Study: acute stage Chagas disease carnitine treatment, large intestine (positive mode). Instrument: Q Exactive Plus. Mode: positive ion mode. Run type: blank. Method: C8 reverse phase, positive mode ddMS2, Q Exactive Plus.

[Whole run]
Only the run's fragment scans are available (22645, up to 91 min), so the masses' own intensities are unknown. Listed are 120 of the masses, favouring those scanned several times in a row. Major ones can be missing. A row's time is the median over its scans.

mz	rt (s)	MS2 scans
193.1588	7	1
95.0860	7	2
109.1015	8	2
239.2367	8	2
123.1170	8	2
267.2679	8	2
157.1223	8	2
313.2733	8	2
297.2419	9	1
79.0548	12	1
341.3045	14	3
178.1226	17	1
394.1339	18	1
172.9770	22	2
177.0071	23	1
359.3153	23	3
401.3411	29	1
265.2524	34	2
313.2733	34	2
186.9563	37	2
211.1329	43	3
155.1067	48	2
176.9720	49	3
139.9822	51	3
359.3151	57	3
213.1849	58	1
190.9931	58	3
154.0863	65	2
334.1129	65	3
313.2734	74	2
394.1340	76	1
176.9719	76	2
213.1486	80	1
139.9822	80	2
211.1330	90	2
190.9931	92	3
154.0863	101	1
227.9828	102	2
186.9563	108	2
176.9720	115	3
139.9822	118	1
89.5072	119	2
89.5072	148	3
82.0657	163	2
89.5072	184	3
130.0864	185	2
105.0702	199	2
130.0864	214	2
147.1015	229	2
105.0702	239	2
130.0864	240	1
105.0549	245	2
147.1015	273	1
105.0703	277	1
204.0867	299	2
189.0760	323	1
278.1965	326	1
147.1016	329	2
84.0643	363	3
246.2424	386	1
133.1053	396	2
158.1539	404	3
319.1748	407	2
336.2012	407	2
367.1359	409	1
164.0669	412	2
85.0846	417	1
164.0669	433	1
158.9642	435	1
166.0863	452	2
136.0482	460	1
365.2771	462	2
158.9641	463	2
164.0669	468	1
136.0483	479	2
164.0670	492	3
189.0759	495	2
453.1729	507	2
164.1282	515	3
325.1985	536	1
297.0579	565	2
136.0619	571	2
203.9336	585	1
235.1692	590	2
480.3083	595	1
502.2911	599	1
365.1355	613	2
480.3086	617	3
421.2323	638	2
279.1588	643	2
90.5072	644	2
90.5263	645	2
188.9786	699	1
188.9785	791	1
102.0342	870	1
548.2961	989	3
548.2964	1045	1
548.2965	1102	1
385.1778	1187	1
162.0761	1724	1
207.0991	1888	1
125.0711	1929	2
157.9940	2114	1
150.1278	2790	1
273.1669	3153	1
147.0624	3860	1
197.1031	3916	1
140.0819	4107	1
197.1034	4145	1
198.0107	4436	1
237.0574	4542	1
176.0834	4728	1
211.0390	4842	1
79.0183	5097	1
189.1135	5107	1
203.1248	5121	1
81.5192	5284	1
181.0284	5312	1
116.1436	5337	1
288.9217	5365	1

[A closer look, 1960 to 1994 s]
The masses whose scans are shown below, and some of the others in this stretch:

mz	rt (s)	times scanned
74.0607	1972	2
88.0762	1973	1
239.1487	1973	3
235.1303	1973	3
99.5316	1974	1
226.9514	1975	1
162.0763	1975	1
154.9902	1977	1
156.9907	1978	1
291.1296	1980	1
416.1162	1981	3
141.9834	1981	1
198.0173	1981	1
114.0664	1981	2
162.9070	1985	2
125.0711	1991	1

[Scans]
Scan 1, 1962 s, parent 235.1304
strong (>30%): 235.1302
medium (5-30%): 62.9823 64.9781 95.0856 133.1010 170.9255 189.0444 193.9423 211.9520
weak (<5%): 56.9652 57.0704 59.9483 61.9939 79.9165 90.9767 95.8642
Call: Fragments with one fitting formula: 95.0856 C7H11+. No confident formula. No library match.

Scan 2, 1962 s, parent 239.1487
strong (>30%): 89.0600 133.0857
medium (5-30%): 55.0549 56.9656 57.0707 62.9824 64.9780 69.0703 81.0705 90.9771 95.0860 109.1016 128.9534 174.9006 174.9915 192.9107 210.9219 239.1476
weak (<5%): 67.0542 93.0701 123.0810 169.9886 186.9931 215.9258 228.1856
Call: [M+H]+ of C10H22O6; best candidate, uncertain: pentaethylene glycol, OCCOCCOCCOCCOCCO. Estimated probability 0.62.
Candidates for C10H22O6 [M+H]+, with the chance of each: 62% pentaethylene glycol, OCCOCCOCCOCCOCCO | 38% other

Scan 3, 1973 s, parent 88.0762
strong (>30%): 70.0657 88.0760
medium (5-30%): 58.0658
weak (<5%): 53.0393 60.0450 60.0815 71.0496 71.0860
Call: Losses from the precursor: NH3 to 71.0496, H2O to 70.0657, CO to 60.0815, CH2O to 58.0658. Likely formula C4H9NO ([M+H]+, ion C4H10NO+). Estimated probability 0.82.
Candidates for C4H9NO [M+H]+, with the chance of each: 7% 2-methylazetidin-2-ol, CC1(O)CCN1 | 5% 3-aminobut-3-en-2-ol, C=C(N)C(C)O | 3% 1-imino-2-methylpropan-2-ol, CC(C)(O)C=N | 85% other

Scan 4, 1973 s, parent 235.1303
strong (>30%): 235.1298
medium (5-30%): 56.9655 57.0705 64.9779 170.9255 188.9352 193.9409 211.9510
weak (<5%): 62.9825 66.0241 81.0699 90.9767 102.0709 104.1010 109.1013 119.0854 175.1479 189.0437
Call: Fragments with one fitting formula: 109.1013 C8H13+, 81.0699 C6H9+. No confident formula. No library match.

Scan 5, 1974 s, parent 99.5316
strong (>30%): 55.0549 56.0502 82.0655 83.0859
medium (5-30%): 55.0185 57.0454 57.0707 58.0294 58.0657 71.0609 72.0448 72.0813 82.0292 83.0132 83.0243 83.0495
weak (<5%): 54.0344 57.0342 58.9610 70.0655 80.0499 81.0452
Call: No confident formula. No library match.

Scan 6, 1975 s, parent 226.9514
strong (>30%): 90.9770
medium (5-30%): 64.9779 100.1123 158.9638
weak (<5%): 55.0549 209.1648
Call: Likely salt cluster ion. Estimated probability 0.80.

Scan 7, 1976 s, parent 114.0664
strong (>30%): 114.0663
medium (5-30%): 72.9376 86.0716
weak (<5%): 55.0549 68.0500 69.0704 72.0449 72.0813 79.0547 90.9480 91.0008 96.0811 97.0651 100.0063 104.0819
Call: Losses from the precursor: CO to 86.0716. [M+H]+ of C4H7N3O; a weak lead is Creatinine, CN1CC(=O)NC1=N or something close to it.

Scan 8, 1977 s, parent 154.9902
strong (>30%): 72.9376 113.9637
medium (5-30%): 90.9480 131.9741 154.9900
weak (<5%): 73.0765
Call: Likely inorganic or metal-containing ion. Estimated probability 0.80.

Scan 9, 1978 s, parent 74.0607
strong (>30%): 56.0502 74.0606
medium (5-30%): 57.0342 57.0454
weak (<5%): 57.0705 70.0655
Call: Losses from the precursor: NH3 to 57.0342, H2O to 56.0502. Ion formula probably C3H8NO+. Estimated probability 0.89.
Candidates for C3H7NO [M+H]+, with the chance of each: 15% 2-aminoprop-2-en-1-ol, C=C(N)CO | 11% N-Methylacetamide, CNC(C)=O | 9% Propanamide, CCC(N)=O | 8% 3-aminoprop-2-en-1-ol, NC=CCO | 7% Aminoacetone, CC(=O)CN | 50% other

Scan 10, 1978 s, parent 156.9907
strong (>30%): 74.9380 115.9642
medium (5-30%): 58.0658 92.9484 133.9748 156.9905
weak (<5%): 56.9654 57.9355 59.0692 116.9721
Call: Likely inorganic or metal-containing ion. Estimated probability 0.80.

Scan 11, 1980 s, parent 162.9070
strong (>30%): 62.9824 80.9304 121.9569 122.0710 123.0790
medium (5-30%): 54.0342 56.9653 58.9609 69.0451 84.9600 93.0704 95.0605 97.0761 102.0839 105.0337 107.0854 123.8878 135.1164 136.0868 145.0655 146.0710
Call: No confident formula. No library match.

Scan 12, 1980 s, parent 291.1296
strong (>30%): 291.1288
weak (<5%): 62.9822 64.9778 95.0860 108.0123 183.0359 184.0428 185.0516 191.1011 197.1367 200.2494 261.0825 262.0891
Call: [M]+ of C20H20P, probably Ethyltriphenylphosphonium, CC[P+](c1ccccc1)(c1ccccc1)c1ccccc1. Estimated probability 0.86. Likely class: Benzene and substituted derivatives.
Candidates for C20H20P [M]+, with the chance of each: 86% Ethyltriphenylphosphonium, CC[P+](c1ccccc1)(c1ccccc1)c1ccccc1 | 14% other

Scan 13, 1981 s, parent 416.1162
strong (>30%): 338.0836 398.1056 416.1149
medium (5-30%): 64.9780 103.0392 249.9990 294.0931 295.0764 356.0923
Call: Losses from the precursor: H2O to 398.1056. Likely formula C15H23NO11 ([M+Na]+, ion C15H23NNaO11+). Estimated probability 0.74.
Candidates for C15H23NO11 [M+Na]+, with the chance of each: 13% CC(=O)NC1C(O)CC(O)(C(=O)O)OC1C(OC(C)=O)C(O)COC(C)=O | 8% CC(=O)NC1C(O)CC(O)(C(=O)O)OC1C(O)C(COC(C)=O)OC(C)=O | 4% CC(=O)NC(C(O)CC(=O)C(=O)O)C(O)C(OC(C)=O)C(O)COC(C)=O | 3% CC(=O)NC1C(OC(C)=O)CC(O)(C(=O)O)OC1C(O)C(O)COC(C)=O (in silico) | 72% other

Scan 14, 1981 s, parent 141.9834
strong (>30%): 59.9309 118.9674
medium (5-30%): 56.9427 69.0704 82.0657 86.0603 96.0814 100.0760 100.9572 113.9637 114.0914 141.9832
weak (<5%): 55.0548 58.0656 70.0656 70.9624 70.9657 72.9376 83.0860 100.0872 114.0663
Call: No confident formula. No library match.

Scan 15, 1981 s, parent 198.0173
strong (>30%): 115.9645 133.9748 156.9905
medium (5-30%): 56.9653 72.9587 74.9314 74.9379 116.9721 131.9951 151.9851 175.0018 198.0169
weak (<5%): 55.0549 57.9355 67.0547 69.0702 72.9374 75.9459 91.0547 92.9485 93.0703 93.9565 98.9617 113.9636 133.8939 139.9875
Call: Likely inorganic or metal-containing ion. Estimated probability 0.80.

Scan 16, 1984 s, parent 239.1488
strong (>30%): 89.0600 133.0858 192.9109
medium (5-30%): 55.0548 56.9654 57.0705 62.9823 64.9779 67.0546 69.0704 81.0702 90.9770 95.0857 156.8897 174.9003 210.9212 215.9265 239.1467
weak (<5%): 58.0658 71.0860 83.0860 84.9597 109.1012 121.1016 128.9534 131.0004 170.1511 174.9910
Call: [M+H]+ of C10H22O6; best candidate, uncertain: pentaethylene glycol, OCCOCCOCCOCCOCCO. Estimated probability 0.62.
Candidates for C10H22O6 [M+H]+, with the chance of each: 62% pentaethylene glycol, OCCOCCOCCOCCOCCO | 38% other

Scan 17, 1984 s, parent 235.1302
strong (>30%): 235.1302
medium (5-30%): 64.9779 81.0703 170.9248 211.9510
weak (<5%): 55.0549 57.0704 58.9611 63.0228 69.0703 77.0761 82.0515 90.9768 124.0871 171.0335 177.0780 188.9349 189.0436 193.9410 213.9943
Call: Fragments with one fitting formula: 124.0871 C6H10N3+, 81.0703 C6H9+, 69.0703 C5H9+. No confident formula. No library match.

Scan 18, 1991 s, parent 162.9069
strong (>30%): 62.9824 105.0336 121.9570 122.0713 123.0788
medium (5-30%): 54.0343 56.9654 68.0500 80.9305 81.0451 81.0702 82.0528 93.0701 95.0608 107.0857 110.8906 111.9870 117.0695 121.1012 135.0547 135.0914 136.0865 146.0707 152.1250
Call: No confident formula. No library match.

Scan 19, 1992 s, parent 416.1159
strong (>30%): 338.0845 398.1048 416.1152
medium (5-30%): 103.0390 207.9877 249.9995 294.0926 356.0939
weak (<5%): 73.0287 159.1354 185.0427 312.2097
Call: Losses from the precursor: H2O to 398.1048. Likely formula C15H23NO11 ([M+Na]+, ion C15H23NNaO11+). Estimated probability 0.74.
Candidates for C15H23NO11 [M+Na]+, with the chance of each: 13% CC(=O)NC1C(O)CC(O)(C(=O)O)OC1C(OC(C)=O)C(O)COC(C)=O | 8% CC(=O)NC1C(O)CC(O)(C(=O)O)OC1C(O)C(COC(C)=O)OC(C)=O | 4% CC(=O)NC(C(O)CC(=O)C(=O)O)C(O)C(OC(C)=O)C(O)COC(C)=O | 3% CC(=O)NC1C(OC(C)=O)CC(O)(C(=O)O)OC1C(O)C(O)COC(C)=O (in silico) | 72% other

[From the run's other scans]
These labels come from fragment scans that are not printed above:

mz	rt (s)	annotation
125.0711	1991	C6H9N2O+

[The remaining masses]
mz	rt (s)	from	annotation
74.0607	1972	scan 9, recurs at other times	tentatively C3H8NO+ (perhaps background, or a peak's tail)
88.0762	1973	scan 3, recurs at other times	probably C4H9NO [M+H]+ (perhaps background, or a peak's tail)
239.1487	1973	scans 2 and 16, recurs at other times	tentatively pentaethylene glycol, C10H22O6 [M+H]+, usually a lab contaminant (perhaps background, or a peak's tail)
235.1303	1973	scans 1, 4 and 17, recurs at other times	unassigned (perhaps background, or a peak's tail)
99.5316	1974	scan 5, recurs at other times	unassigned (perhaps background, or a peak's tail)
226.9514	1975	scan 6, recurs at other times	probably a salt cluster ion (perhaps background, or a peak's tail)
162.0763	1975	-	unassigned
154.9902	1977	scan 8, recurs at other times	probably an inorganic or metal-containing ion (perhaps background, or a peak's tail)
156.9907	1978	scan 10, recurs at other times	probably an inorganic or metal-containing ion (perhaps background, or a peak's tail)
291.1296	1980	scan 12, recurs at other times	likely Ethyltriphenylphosphonium, C20H20P [M]+, usually a lab contaminant (perhaps background, or a peak's tail)
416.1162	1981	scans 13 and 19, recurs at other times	probably C15H23NO11 [M+Na]+ (perhaps background, or a peak's tail)
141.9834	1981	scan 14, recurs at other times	unassigned (perhaps background, or a peak's tail)
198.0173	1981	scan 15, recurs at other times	probably an inorganic or metal-containing ion (perhaps background, or a peak's tail)
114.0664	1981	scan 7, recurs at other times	tentatively Creatinine or an isomer, C4H7N3O [M+H]+ (perhaps background, or a peak's tail)
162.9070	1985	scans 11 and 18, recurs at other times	unassigned (perhaps background, or a peak's tail)